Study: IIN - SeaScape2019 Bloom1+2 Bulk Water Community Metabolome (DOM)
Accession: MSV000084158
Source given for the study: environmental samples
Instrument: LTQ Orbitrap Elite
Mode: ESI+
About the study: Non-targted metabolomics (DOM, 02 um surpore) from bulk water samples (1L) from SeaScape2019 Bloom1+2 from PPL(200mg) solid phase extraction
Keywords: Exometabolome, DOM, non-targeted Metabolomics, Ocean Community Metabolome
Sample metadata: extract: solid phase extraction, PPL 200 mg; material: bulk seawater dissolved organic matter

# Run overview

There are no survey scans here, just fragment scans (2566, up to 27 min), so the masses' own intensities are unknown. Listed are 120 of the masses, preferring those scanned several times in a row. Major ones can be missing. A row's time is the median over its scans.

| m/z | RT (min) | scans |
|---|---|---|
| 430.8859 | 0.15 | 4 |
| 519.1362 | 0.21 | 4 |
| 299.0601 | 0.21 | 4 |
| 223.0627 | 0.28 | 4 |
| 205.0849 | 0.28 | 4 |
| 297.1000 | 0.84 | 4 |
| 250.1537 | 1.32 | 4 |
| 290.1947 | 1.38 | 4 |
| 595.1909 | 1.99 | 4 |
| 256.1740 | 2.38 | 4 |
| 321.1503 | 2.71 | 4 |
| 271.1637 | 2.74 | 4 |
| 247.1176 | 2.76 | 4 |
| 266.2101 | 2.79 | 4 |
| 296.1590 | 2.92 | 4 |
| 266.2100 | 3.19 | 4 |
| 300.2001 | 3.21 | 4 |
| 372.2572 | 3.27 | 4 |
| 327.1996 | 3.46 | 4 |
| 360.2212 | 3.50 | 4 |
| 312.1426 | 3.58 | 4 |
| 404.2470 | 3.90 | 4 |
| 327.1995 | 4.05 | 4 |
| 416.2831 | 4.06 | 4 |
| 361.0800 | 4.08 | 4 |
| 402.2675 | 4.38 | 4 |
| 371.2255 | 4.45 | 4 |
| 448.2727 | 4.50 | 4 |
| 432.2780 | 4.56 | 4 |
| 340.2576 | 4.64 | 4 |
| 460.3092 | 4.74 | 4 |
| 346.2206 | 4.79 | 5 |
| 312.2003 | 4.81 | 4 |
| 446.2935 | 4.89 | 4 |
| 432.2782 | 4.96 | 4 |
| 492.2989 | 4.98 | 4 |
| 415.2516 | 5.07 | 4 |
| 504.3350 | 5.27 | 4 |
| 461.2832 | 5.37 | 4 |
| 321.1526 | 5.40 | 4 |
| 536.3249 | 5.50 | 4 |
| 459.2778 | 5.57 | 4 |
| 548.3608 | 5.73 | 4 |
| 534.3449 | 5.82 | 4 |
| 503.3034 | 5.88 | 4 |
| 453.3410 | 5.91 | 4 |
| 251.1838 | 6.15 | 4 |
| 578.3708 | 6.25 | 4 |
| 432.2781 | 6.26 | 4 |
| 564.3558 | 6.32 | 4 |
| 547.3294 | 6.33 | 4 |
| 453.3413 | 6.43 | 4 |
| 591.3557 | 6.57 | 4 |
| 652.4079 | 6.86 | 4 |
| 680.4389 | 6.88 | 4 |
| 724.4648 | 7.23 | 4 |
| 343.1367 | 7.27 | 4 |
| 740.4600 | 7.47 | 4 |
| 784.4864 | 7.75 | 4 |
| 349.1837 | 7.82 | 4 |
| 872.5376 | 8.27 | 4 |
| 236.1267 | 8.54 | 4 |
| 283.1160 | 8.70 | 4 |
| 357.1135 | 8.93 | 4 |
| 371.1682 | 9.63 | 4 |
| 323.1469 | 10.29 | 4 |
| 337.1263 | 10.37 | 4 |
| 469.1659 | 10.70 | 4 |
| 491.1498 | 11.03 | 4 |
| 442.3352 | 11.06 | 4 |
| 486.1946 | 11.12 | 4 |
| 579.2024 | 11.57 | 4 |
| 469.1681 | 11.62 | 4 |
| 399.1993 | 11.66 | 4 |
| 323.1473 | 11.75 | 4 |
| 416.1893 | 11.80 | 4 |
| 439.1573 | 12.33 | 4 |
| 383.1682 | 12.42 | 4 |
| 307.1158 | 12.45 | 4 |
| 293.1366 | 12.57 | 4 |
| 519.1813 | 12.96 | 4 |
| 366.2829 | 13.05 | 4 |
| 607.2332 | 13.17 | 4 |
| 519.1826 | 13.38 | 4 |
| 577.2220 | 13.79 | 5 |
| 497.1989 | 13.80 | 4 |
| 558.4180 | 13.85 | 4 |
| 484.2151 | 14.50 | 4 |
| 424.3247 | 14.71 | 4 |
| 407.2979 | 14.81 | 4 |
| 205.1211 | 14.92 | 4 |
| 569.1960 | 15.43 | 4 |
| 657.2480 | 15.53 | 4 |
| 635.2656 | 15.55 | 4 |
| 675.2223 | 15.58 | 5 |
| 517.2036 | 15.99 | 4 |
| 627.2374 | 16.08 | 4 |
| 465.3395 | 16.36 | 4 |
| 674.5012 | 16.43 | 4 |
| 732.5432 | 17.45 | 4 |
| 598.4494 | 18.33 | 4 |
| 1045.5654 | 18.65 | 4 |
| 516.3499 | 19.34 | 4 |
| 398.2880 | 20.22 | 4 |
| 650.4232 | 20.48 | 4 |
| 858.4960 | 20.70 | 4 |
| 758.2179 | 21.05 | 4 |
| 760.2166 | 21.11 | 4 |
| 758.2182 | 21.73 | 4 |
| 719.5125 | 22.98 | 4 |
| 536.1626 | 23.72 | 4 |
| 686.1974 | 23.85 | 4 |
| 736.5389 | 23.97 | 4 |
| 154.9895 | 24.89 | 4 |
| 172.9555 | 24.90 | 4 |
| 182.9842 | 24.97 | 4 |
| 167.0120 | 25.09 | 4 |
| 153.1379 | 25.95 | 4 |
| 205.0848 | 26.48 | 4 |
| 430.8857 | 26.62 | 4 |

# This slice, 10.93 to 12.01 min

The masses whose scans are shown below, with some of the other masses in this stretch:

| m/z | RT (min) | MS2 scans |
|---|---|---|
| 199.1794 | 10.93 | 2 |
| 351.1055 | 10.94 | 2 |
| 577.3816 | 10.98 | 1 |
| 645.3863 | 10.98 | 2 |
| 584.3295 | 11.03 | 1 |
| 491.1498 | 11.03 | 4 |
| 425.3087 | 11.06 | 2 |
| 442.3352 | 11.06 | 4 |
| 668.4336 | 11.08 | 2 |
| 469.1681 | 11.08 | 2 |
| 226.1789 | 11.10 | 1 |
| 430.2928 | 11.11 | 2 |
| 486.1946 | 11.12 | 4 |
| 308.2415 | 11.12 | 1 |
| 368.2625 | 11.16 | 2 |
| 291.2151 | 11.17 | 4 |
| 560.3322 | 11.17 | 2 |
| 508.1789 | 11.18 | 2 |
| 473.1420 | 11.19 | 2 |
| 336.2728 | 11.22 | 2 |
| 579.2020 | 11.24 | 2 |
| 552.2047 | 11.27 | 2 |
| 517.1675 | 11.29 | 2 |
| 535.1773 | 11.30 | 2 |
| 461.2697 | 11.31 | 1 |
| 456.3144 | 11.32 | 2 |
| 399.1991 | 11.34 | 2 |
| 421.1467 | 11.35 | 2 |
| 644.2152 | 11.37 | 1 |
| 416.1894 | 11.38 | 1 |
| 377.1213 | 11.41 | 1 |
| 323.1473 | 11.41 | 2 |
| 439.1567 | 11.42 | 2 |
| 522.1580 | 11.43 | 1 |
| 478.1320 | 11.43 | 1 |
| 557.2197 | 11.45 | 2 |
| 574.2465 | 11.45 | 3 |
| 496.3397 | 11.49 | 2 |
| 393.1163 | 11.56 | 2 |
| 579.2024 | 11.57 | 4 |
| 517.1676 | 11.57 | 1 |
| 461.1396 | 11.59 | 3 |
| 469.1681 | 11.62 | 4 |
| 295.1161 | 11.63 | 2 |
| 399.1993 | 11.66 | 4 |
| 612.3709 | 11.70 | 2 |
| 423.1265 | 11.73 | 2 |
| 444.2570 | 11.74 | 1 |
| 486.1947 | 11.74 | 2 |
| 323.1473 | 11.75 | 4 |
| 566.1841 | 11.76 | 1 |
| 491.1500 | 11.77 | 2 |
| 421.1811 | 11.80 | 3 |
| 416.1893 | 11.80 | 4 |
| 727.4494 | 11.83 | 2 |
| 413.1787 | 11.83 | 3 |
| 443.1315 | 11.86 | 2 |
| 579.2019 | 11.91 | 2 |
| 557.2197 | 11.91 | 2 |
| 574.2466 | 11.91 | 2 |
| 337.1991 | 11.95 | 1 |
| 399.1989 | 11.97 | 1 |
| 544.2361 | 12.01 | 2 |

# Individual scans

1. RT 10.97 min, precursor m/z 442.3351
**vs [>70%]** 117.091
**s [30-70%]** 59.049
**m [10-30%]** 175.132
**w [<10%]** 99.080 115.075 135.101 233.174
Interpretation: Likely PPG (7), CC(O)COC(C)COC(C)COC(C)COC(C)COC(C)COC(C)CO (C21H44O8, [M+NH4]+). (p = 0.85). Class: Organooxygen compounds.
Ranked candidates for C21H44O8 [M+NH4]+:
  0.85 PPG (7), CC(O)COC(C)COC(C)COC(C)COC(C)COC(C)COC(C)CO
  0.03 CC(O)COCC(C)OCC(C)OCC(C)OCC(C)OCC(C)OCC(C)O
  0.12 not listed
Assigned peaks:
  59.049 C3H7O+
  99.080 C6H11O+
  115.075 C6H11O2+
  117.091 C6H13O2+
  135.101 C6H15O3+
  175.132 C9H19O3+
  233.174 C12H25O4+

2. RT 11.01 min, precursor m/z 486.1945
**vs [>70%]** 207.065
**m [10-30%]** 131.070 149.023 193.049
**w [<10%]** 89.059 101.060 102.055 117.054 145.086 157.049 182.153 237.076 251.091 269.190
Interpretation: Ion C22H32NO11+, likely [M+NH4]+ of C22H28O11; structure open. (p = 0.81).
Assigned peaks:
  89.059 C4H9O2+
  101.060 C5H9O2+
  117.054 C5H9O3+
  131.070 C6H11O3+
  145.086 C7H13O3+
  149.023 C8H5O3+
  157.049 C7H9O4+
  182.153 C11H20NO+
  193.049 C10H9O4+
  207.065 C11H11O4+
  251.091 C13H15O5+
  269.190 C19H25O+

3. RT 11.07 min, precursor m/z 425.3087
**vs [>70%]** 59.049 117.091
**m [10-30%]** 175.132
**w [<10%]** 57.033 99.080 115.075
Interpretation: Appears at about the same time as scan 1, and together they fit one molecule, C21H44O8, as [M+NH4]+ there and [M+H]+ here. Putatively PPG (7) (C21H44O8, [M+H]+): CC(O)COC(C)COC(C)COC(C)COC(C)COC(C)COC(C)CO.
Assigned peaks:
  57.033 C3H5O+
  59.049 C3H7O+
  99.080 C6H11O+
  115.075 C6H11O2+
  117.091 C6H13O2+
  175.132 C9H19O3+

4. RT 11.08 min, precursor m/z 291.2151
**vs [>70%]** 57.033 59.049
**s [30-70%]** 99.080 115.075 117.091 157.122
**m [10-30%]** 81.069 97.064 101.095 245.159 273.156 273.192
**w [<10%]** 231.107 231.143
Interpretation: [M+H]+ of C15H30O5; a weak lead is C=CCOCC(C)OCC(C)OCC(C)OCC(C)O or something close to it. (p = 0.50).
Ranked candidates for C15H30O5 [M+H]+:
  0.40 C=CCOCC(C)OCC(C)OCC(C)OCC(C)O
  0.18 2-[2-[2-(2-prop-2-enoxypropoxy)propoxy]propoxy]propan-1-ol, C=CCOC(C)COC(C)COC(C)COC(C)CO
  0.42 not listed
Assigned peaks:
  57.033 C3H5O+
  59.049 C3H7O+
  81.069 C6H9+
  97.064 C6H9O+
  99.080 C6H11O+
  101.095 C6H13O+
  115.075 C6H11O2+
  117.091 C6H13O2+
  157.122 C9H17O2+

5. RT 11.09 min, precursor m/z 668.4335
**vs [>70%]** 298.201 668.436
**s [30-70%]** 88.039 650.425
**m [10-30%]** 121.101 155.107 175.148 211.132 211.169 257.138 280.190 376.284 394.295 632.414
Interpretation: Ion formula C36H62NO10+; adduct and structure open. (p = 0.93).
Assigned peaks:
  88.039 C3H6NO2+
  121.101 C9H13+
  155.107 C9H15O2+
  175.148 C13H19+
  211.132 C12H19O3+
  211.169 C13H23O2+
  257.138 C13H21O5+
  280.190 C16H26NO3+
  298.201 C16H28NO4+
  632.414 C36H58NO8+
  650.425 C36H60NO9+
  668.436 C36H62NO10+ (precursor)

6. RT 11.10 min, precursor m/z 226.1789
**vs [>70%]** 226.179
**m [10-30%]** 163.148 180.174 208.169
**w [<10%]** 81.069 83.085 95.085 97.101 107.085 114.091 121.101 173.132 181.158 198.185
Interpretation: Ion formula C13H24NO2+; adduct and structure open. (p = 0.99).
Assigned peaks:
  81.069 C6H9+
  83.085 C6H11+
  95.085 C7H11+
  97.101 C7H13+
  107.085 C8H11+
  114.091 C6H12NO+
  121.101 C9H13+
  163.148 C12H19+
  173.132 C13H17+
  180.174 C12H22N+
  181.158 C12H21O+
  198.185 C12H24NO+
  208.169 C13H22NO+
  226.179 C13H24NO2+ (precursor)

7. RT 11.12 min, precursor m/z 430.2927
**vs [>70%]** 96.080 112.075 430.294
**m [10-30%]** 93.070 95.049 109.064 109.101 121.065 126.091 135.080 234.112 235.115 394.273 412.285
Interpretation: Ion formula C26H40NO4+; adduct and structure open. (p = 1.00).
Assigned peaks:
  93.070 C7H9+
  95.049 C6H7O+
  96.080 C6H10N+
  109.064 C7H9O+
  109.101 C8H13+
  112.075 C6H10NO+
  121.065 C8H9O+
  126.091 C7H12NO+
  135.080 C9H11O+
  234.112 C13H16NO3+
  394.273 C26H36NO2+
  430.294 C26H40NO4+ (precursor)

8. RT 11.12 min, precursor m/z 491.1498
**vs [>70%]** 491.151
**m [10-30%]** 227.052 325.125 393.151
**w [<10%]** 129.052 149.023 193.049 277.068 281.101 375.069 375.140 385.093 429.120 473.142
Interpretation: Ion C22H28NaO11+, likely [M+Na]+ of C22H28O11; structure open. (p = 0.94).
Assigned peaks:
  129.052 C4H10NaO3+
  149.023 C8H5O3+
  193.049 C10H9O4+
  227.052 C8H12NaO6+
  277.068 C12H14NaO6+
  281.101 C14H17O6+
  325.125 C14H22NaO7+
  375.140 C18H24NaO7+
  393.151 C18H26NaO8+
  491.151 C22H28NaO11+ (precursor)

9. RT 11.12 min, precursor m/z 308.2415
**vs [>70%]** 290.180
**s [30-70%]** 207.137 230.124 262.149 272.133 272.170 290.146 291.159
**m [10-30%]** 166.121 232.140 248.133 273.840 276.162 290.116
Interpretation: Ion formula C15H34NO5+; adduct and structure open. Another ion of the same compound would help confirm this.

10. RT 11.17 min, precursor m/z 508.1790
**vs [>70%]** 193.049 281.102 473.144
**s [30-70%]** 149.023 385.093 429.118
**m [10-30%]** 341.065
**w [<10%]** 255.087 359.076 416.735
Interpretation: [M+NH4]+ of C24H26O11; a weak lead is O=C(OCCO)c1ccc(C(=O)OCCOC(=O)c2ccc(C(=O)OCCOCCO)cc2)cc1 or something close to it. (p = 0.51).
Ranked candidates for C24H26O11 [M+NH4]+:
  0.14 O=C(OCCO)c1ccc(C(=O)OCCOC(=O)c2ccc(C(=O)OCCOCCO)cc2)cc1
  0.86 not listed
Assigned peaks:
  149.023 C8H5O3+
  193.049 C10H9O4+
  281.102 C14H17O6+
  429.118 C22H21O9+
  473.144 C24H25O10+

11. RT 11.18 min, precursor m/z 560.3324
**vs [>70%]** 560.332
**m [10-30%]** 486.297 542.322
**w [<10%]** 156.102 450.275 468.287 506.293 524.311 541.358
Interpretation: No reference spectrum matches. Ranked ion formulas (unconfirmed): C28H51NO8P+, score 0.76; C33H47NNaO5+, score 0.22. The first would be C28H50NO8P as [M+H]+. Under C28H51NO8P+: assigned ions: 542.322 C28H49NO7P+, 524.311 C28H47NO6P+, 486.297 C25H45NO6P+, 468.287 C25H43NO5P+, 450.275 C25H41NO4P+, 156.102 C8H14NO2+. Mass differences fit H2O to 542.322, 2 H2O to 524.311.

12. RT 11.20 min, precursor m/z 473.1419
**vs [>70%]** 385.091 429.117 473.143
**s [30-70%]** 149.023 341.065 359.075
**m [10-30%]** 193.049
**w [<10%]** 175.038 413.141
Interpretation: Comes out with scan 10, and together they fit one molecule, C24H26O11, as [M+NH4]+ there and [M+H-H2O]+ here. That would make the ion C24H25O10+.
Assigned peaks:
  149.023 C8H5O3+
  175.038 C10H7O3+
  193.049 C10H9O4+
  341.065 C18H13O7+
  359.075 C18H15O8+
  385.091 C20H17O8+
  429.117 C22H21O9+
  473.143 C24H25O10+ (precursor)

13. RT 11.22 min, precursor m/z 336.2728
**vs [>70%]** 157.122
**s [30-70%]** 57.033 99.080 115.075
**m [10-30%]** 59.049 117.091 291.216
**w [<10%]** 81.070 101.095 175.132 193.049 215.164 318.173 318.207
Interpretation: Ion formula C17H38NO5+; adduct and structure open. (p = 0.95).
Assigned peaks:
  57.033 C3H5O+
  59.049 C3H7O+
  81.070 C6H9+
  99.080 C6H11O+
  101.095 C6H13O+
  115.075 C6H11O2+
  117.091 C6H13O2+
  157.122 C9H17O2+
  175.132 C9H19O3+
  291.216 C15H31O5+

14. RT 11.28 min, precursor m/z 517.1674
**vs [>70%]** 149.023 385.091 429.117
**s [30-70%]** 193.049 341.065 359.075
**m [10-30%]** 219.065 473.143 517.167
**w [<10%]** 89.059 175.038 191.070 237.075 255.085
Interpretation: Ion formula C26H29O11+; adduct and structure open. (p = 0.95).
Assigned peaks:
  89.059 C4H9O2+
  149.023 C8H5O3+
  175.038 C10H7O3+
  191.070 C11H11O3+
  193.049 C10H9O4+
  219.065 C12H11O4+
  237.075 C12H13O5+
  255.085 C12H15O6+
  341.065 C18H13O7+
  359.075 C18H15O8+
  385.091 C20H17O8+
  429.117 C22H21O9+
  473.143 C24H25O10+
  517.167 C26H29O11+ (precursor)

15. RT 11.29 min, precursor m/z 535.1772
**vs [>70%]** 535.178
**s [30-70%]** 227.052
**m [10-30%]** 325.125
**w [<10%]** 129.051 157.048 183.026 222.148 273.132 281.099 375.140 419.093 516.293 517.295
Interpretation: Best ion formula, uncertain: C24H32NaO12+. (p = 0.53).
Assigned peaks:
  129.051 C4H10NaO3+
  157.048 C7H9O4+
  183.026 C6H8NaO5+
  227.052 C8H12NaO6+
  273.132 C13H21O6+
  281.099 C12H18NaO6+
  325.125 C14H22NaO7+
  375.140 C18H24NaO7+
  419.093 C18H20NaO10+
  535.178 C24H32NaO12+ (precursor)

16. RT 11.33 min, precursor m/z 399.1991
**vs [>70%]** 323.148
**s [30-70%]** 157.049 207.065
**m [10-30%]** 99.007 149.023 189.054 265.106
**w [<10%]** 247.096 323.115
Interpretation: Ion C20H31O8+, likely [M+H]+ of C20H30O8; structure open. (p = 0.94).
Ranked candidates for C20H30O8 [M+H]+:
  0.31 bis[2-(2-hydroxypropoxy)propyl] benzene-1,4-dicarboxylate, CC(O)COC(C)COC(=O)c1ccc(C(=O)OCC(C)OCC(C)O)cc1
  0.12 CC(O)COCC(C)OC(=O)c1ccc(C(=O)OC(C)COCC(C)O)cc1
  0.04 bis[3-(3-hydroxypropoxy)propyl] benzene-1,4-dicarboxylate, O=C(OCCCOCCCO)c1ccc(C(=O)OCCCOCCCO)cc1
  0.53 not listed
Assigned peaks:
  99.007 C4H3O3+
  149.023 C8H5O3+
  157.049 C7H9O4+
  189.054 C11H9O3+
  207.065 C11H11O4+
  265.106 C14H17O5+
  323.148 C17H23O6+

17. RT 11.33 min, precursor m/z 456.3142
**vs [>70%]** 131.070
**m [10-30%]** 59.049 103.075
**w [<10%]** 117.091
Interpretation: Ion C21H46NO9+, likely [M+NH4]+ of C21H42O9; structure open. (p = 0.99).
Ranked candidates for C21H42O9 [M+NH4]+:
  0.15 CC(O)COC(C)COC(C)COC(C)COC(C)COC(C)COC(C)C(=O)O (in silico)
  0.05 CC(O)COC(C)COC(C)COC(C)COC(C)COC(C)COCCC(=O)O
  0.80 not listed
Assigned peaks:
  59.049 C3H7O+
  103.075 C5H11O2+
  117.091 C6H13O2+
  131.070 C6H11O3+

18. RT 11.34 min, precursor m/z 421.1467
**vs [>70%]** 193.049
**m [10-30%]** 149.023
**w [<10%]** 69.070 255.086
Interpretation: Best ion formula, uncertain: C21H25O9+. (p = 0.67).
Assigned peaks:
  69.070 C5H9+
  149.023 C8H5O3+
  193.049 C10H9O4+
  255.086 C12H15O6+

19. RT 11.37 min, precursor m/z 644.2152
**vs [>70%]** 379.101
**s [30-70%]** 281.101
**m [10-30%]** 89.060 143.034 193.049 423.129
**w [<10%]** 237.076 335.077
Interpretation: [M+NH4]+ of C28H34O16; a weak lead is O=C(O)C=CC(=O)OCCOCCOCCOC(=O)c1ccc(C(=O)OCCOCCOCCOC(=O)C=CC(=O)O)cc1 or something close to it. (p = 0.51). Class: Carboxylic acids and derivatives.
Assigned peaks:
  89.060 C4H9O2+
  143.034 C6H7O4+
  193.049 C10H9O4+
  237.076 C12H13O5+
  281.101 C14H17O6+
  379.101 C18H19O9+

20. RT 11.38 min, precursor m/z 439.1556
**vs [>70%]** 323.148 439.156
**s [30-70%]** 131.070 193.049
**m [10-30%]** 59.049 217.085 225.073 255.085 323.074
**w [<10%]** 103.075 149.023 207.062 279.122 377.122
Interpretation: Ion C19H28NaO10+, likely [M+Na]+ of C19H28O10; structure open. A better scan would help confirm this. (p = 0.87).
Assigned peaks:
  59.049 C3H7O+
  103.075 C5H11O2+
  131.070 C6H11O3+
  149.023 C8H5O3+
  193.049 C10H9O4+
  207.062 C9H12NaO4+
  217.085 C13H13O3+
  225.073 C9H14NaO5+
  255.085 C12H15O6+
  279.122 C15H19O5+
  323.148 C17H23O6+
  439.156 C19H28NaO10+ (precursor)

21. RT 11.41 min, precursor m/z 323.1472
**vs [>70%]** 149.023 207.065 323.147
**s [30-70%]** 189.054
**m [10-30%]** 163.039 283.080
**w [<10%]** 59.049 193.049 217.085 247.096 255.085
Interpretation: Ion formula C17H23O6+; adduct and structure open. Possibly formed in the source. (p = 0.93).
Assigned peaks:
  59.049 C3H7O+
  149.023 C8H5O3+
  163.039 C9H7O3+
  189.054 C11H9O3+
  193.049 C10H9O4+
  207.065 C11H11O4+
  217.085 C13H13O3+
  247.096 C14H15O4+
  255.085 C12H15O6+
  323.147 C17H23O6+ (precursor)

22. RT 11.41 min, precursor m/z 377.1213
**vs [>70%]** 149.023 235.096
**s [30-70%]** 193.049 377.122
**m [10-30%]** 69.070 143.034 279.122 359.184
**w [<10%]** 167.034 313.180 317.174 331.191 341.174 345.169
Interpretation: Best ion formula, uncertain: C19H21O8+. (p = 0.57).
Assigned peaks:
  69.070 C5H9+
  143.034 C6H7O4+
  149.023 C8H5O3+
  167.034 C8H7O4+
  193.049 C10H9O4+
  235.096 C13H15O4+
  279.122 C15H19O5+
  377.122 C19H21O8+ (precursor)

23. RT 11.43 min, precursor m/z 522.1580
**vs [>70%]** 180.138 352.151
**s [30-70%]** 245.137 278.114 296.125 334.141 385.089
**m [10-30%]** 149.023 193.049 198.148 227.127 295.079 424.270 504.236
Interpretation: Ion formula C24H28NO12+; adduct and structure open. A better scan would help confirm this. (p = 0.97).
Assigned peaks:
  149.023 C8H5O3+
  180.138 C11H18NO+
  193.049 C10H9O4+
  198.148 C11H20NO2+
  227.127 C12H19O4+
  245.137 C12H21O5+
  278.114 C15H18O5+•
  295.079 C14H15O7+
  296.125 C15H20O6+•
  334.141 C18H22O6+•
  352.151 C18H24O7+•
  385.089 C20H17O8+

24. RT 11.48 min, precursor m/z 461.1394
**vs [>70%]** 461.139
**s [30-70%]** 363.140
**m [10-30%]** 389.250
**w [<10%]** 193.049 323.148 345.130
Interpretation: Ion C21H26NaO10+, likely [M+Na]+ of C21H26O10; structure open. (p = 0.84).
Assigned peaks:
  193.049 C10H9O4+
  323.148 C17H23O6+
  345.130 C17H22NaO6+
  363.140 C17H24NaO7+
  461.139 C21H26NaO10+ (precursor)

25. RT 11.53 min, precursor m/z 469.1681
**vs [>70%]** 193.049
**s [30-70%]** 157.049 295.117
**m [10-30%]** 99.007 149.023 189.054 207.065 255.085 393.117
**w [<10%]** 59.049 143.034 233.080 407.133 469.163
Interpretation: Ion formula C22H29O11+; adduct and structure open. (p = 0.92).
Assigned peaks:
  59.049 C3H7O+
  99.007 C4H3O3+
  143.034 C6H7O4+
  149.023 C8H5O3+
  157.049 C7H9O4+
  189.054 C11H9O3+
  193.049 C10H9O4+
  207.065 C11H11O4+
  233.080 C13H13O4+
  255.085 C12H15O6+
  295.117 C15H19O6+
  393.117 C19H21O9+
  407.133 C20H23O9+
  469.163 C22H29O11+ (precursor)

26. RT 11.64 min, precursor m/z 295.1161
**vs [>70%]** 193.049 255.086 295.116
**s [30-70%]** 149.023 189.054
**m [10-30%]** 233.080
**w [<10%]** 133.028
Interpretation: Ion formula C15H19O6+; adduct and structure open. (p = 0.99).
Assigned peaks:
  133.028 C8H5O2+
  149.023 C8H5O3+
  189.054 C11H9O3+
  193.049 C10H9O4+
  233.080 C13H13O4+
  255.086 C12H15O6+
  295.116 C15H19O6+ (precursor)

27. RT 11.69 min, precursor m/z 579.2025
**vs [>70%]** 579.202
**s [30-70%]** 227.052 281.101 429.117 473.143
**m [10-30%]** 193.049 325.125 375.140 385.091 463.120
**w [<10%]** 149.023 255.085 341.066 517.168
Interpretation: Ion C26H36NaO13+, likely [M+Na]+ of C26H36O13; structure open. A better scan would help confirm this. (p = 0.86).
Assigned peaks:
  149.023 C8H5O3+
  193.049 C10H9O4+
  227.052 C8H12NaO6+
  255.085 C12H15O6+
  281.101 C14H17O6+
  325.125 C14H22NaO7+
  375.140 C18H24NaO7+
  463.120 C20H24NaO11+
  473.143 C24H25O10+
  579.202 C26H36NaO13+ (precursor)

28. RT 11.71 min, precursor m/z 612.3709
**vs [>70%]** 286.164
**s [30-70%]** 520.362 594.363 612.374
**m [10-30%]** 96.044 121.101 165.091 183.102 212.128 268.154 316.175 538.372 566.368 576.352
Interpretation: Best ion formula, uncertain: C32H54NO10+. (p = 0.86).
Assigned peaks:
  96.044 C5H6NO+
  121.101 C9H13+
  165.091 C10H13O2+
  183.102 C10H15O3+
  212.128 C11H18NO3+
  268.154 C14H22NO4+
  286.164 C14H24NO5+
  316.175 C15H26NO6+
  520.362 C30H50NO6+
  538.372 C30H52NO7+
  566.368 C31H52NO8+
  576.352 C32H50NO8+
  594.363 C32H52NO9+
  612.374 C32H54NO10+ (precursor)

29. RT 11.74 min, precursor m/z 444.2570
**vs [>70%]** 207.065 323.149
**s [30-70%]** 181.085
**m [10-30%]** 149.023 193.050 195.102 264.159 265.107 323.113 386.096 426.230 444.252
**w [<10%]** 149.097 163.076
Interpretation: Ion C22H38NO8+, likely [M+NH4]+ of C22H34O8; structure open. (p = 0.89). Class: Benzene and substituted derivatives. A better scan would help confirm this.
Assigned peaks:
  149.023 C8H5O3+
  163.076 C10H11O2+
  181.085 C10H13O3+
  193.050 C10H9O4+
  195.102 C11H15O3+
  207.065 C11H11O4+
  264.159 C15H22NO3+
  444.252 C22H38NO8+ (precursor)

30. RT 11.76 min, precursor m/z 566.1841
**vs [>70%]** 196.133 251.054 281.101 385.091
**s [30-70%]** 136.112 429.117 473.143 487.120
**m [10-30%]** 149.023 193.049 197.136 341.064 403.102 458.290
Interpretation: Ion formula C26H32NO13+; adduct and structure open. (p = 0.99).
Assigned peaks:
  149.023 C8H5O3+
  193.049 C10H9O4+
  196.133 C11H18NO2+
  251.054 C12H11O6+
  281.101 C14H17O6+
  341.064 C18H13O7+
  385.091 C20H17O8+
  403.102 C20H19O9+
  429.117 C22H21O9+
  473.143 C24H25O10+

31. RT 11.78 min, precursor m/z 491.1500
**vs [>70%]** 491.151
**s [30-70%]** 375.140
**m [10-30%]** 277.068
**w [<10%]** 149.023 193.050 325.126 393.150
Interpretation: Ion C22H28NaO11+, likely [M+Na]+ of C22H28O11; structure open. (p = 0.80).
Assigned peaks:
  149.023 C8H5O3+
  193.050 C10H9O4+
  277.068 C12H14NaO6+
  325.126 C14H22NaO7+
  375.140 C18H24NaO7+
  393.150 C18H26NaO8+
  491.151 C22H28NaO11+ (precursor)

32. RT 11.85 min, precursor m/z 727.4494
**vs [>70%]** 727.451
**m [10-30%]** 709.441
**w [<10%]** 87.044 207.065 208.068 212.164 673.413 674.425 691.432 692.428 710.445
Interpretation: Ion C41H63N2O9+, likely [M+H]+ of C41H62N2O9; structure open. A better scan would help confirm this. (p = 0.71).
Assigned peaks:
  87.044 C4H7O2+
  207.065 C11H11O4+
  212.164 C12H22NO2+
  674.425 C38H60NO9+
  709.441 C41H61N2O8+
  727.451 C41H63N2O9+ (precursor)

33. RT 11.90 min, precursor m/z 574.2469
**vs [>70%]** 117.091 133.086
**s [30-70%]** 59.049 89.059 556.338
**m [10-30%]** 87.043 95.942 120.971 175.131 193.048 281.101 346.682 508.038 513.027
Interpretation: Best ion formula, uncertain: C26H40NO13+. (p = 0.51).
Assigned peaks:
  59.049 C3H7O+
  87.043 C4H7O2+
  89.059 C4H9O2+
  117.091 C6H13O2+
  133.086 C6H13O3+
  175.131 C9H19O3+
  193.048 C10H9O4+
  281.101 C14H17O6+

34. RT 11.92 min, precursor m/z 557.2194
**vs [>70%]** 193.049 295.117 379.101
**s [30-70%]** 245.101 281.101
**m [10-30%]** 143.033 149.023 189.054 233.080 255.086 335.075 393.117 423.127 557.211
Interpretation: Ion C26H37O13+, likely [M+H]+ of C26H36O13; structure open. Another ion of the same compound would help confirm this. (p = 0.90).
Assigned peaks:
  143.033 C6H7O4+
  149.023 C8H5O3+
  189.054 C11H9O3+
  193.049 C10H9O4+
  233.080 C13H13O4+
  245.101 C11H17O6+
  255.086 C12H15O6+
  281.101 C14H17O6+
  295.117 C15H19O6+
  335.075 C16H15O8+
  379.101 C18H19O9+
  393.117 C19H21O9+
  423.127 C20H23O10+

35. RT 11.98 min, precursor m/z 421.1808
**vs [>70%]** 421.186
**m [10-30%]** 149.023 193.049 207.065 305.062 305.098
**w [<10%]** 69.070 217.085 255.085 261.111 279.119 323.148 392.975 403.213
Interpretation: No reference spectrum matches. Ranked ion formulas (unconfirmed): C20H30NaO8+, score 0.09. Small ions: 69.070 C5H9+.

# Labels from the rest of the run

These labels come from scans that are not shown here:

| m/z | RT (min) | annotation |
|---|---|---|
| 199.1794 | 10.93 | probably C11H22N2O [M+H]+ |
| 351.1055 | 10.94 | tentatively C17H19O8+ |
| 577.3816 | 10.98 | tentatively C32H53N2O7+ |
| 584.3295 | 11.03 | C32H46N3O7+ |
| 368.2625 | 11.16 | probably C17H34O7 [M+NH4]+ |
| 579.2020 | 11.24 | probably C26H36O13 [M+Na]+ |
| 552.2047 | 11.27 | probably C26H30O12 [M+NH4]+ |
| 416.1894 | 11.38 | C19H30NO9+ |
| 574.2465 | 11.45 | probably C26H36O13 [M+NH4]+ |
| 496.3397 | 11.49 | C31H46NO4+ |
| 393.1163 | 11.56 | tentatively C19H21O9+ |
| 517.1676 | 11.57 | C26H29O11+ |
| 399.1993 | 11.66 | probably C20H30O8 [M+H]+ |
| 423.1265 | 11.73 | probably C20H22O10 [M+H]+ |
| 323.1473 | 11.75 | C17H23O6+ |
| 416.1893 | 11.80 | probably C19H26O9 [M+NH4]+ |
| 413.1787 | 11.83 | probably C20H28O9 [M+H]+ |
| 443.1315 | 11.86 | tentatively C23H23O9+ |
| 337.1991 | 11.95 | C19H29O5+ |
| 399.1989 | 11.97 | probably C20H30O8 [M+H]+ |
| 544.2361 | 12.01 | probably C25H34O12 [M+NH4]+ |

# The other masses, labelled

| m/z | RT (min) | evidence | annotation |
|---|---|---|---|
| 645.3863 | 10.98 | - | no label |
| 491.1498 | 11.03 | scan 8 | probably C22H28O11 [M+Na]+ |
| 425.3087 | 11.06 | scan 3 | putatively PPG (7), C21H44O8 [M+H]+, usually a lab contaminant |
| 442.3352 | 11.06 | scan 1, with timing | probably [M+NH4]+ of the molecule that gives 425.3087 (putatively PPG (7)), usually a lab contaminant |
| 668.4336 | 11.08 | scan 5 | C36H62NO10+ |
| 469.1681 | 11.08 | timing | probably [M+H]+ of the molecule that gives 486.1946 (C22H28O11) |
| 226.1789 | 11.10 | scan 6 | C13H24NO2+ |
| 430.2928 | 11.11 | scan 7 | C26H40NO4+ |
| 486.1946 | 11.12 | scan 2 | probably C22H28O11 [M+NH4]+ |
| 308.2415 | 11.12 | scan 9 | probably C15H34NO5+ |
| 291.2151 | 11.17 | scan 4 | tentatively C=CCOCC(C)OCC(C)OCC(C)OCC(C)O or an isomer, C15H30O5 [M+H]+, usually a lab contaminant |
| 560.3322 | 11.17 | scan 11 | no label |
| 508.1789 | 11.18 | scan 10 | tentatively O=C(OCCO)c1ccc(C(=O)OCCOC(=O)c2ccc(C(=O)OCCOCCO)cc2)cc1 or an isomer, C24H26O11 [M+NH4]+, usually a lab contaminant |
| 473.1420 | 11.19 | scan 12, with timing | probably [M+H-H2O]+ of the molecule that gives 508.1789 (C24H26O11), usually a lab contaminant |
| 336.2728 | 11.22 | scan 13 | C17H38NO5+ |
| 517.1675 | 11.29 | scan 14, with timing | probably [M+H-H2O]+ of the molecule that gives 552.2047 (C26H30O12) |
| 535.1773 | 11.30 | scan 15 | tentatively C24H32NaO12+ |
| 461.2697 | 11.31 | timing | probably [M+Na]+ of the molecule that gives 456.3144 (C21H42O9) |
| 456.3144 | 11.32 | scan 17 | probably C21H42O9 [M+NH4]+ |
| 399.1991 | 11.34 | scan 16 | probably C20H30O8 [M+H]+ |
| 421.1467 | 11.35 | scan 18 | tentatively C21H25O9+ |
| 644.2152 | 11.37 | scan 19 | tentatively O=C(O)C=CC(=O)OCCOCCOCCOC(=O)c1ccc(C(=O)OCCOCCOCCOC(=O)C=CC(=O)O)cc1 or an isomer, C28H34O16 [M+NH4]+, usually a lab contaminant |
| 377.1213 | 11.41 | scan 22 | tentatively C19H21O8+ |
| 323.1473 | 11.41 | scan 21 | C17H23O6+ |
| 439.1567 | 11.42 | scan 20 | probably C19H28O10 [M+Na]+ |
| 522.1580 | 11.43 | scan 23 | probably C24H28NO12+ |
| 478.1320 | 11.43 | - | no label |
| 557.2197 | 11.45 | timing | probably [M+H]+ of the molecule that gives 574.2465 (C26H36O13) |
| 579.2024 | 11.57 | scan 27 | probably C26H36O13 [M+Na]+ |
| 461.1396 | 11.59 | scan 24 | probably C21H26O10 [M+Na]+ |
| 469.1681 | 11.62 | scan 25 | C22H29O11+ |
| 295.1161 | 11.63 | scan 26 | C15H19O6+ |
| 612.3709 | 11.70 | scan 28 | tentatively C32H54NO10+ |
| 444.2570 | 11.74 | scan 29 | probably C22H34O8 [M+NH4]+ |
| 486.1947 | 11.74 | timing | probably [M+NH4]+ of the molecule that gives 491.1500 (C22H28O11) |
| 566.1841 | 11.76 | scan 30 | C26H32NO13+ |
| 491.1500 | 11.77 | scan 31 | probably C22H28O11 [M+Na]+ |
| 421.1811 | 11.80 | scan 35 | no label |
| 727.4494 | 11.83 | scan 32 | probably C41H62N2O9 [M+H]+ |
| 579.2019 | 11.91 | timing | probably [M+Na]+ of the molecule that gives 557.2197 (C26H36O13) |
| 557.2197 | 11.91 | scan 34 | probably C26H36O13 [M+H]+ |
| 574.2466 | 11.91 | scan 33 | tentatively C26H40NO13+ |

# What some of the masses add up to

- At 11.06 min, 2 masses probably come from one molecule, putatively PPG (7) (C21H44O8), usually a lab contaminant: 425.3087 [M+H]+ and 442.3352 [M+NH4]+.
- At 11.12 min, 2 masses probably come from one molecule, C22H28O11: 486.1946 [M+NH4]+ and 469.1681 [M+H]+.
- At 11.18 min, 2 masses probably come from one molecule, tentatively O=C(OCCO)c1ccc(C(=O)OCCOC(=O)c2ccc(C(=O)OCCOCCO)cc2)cc1 or an isomer (C24H26O11), usually a lab contaminant: 508.1789 [M+NH4]+ and 473.1420 [M+H-H2O]+.
- At 11.27 min, 2 masses probably come from one molecule, C26H30O12: 552.2047 [M+NH4]+ and 517.1675 [M+H-H2O]+.
- At 11.32 min, 2 masses probably come from one molecule, C21H42O9: 456.3144 [M+NH4]+ and 461.2697 [M+Na]+.
- At 11.45 min, 2 masses probably come from one molecule, C26H36O13: 574.2465 [M+NH4]+ and 557.2197 [M+H]+.
- At 11.77 min, 2 masses probably come from one molecule, C22H28O11: 491.1500 [M+Na]+ and 486.1947 [M+NH4]+.
- At 11.91 min, 2 masses probably come from one molecule, C26H36O13: 557.2197 [M+H]+ and 579.2019 [M+Na]+.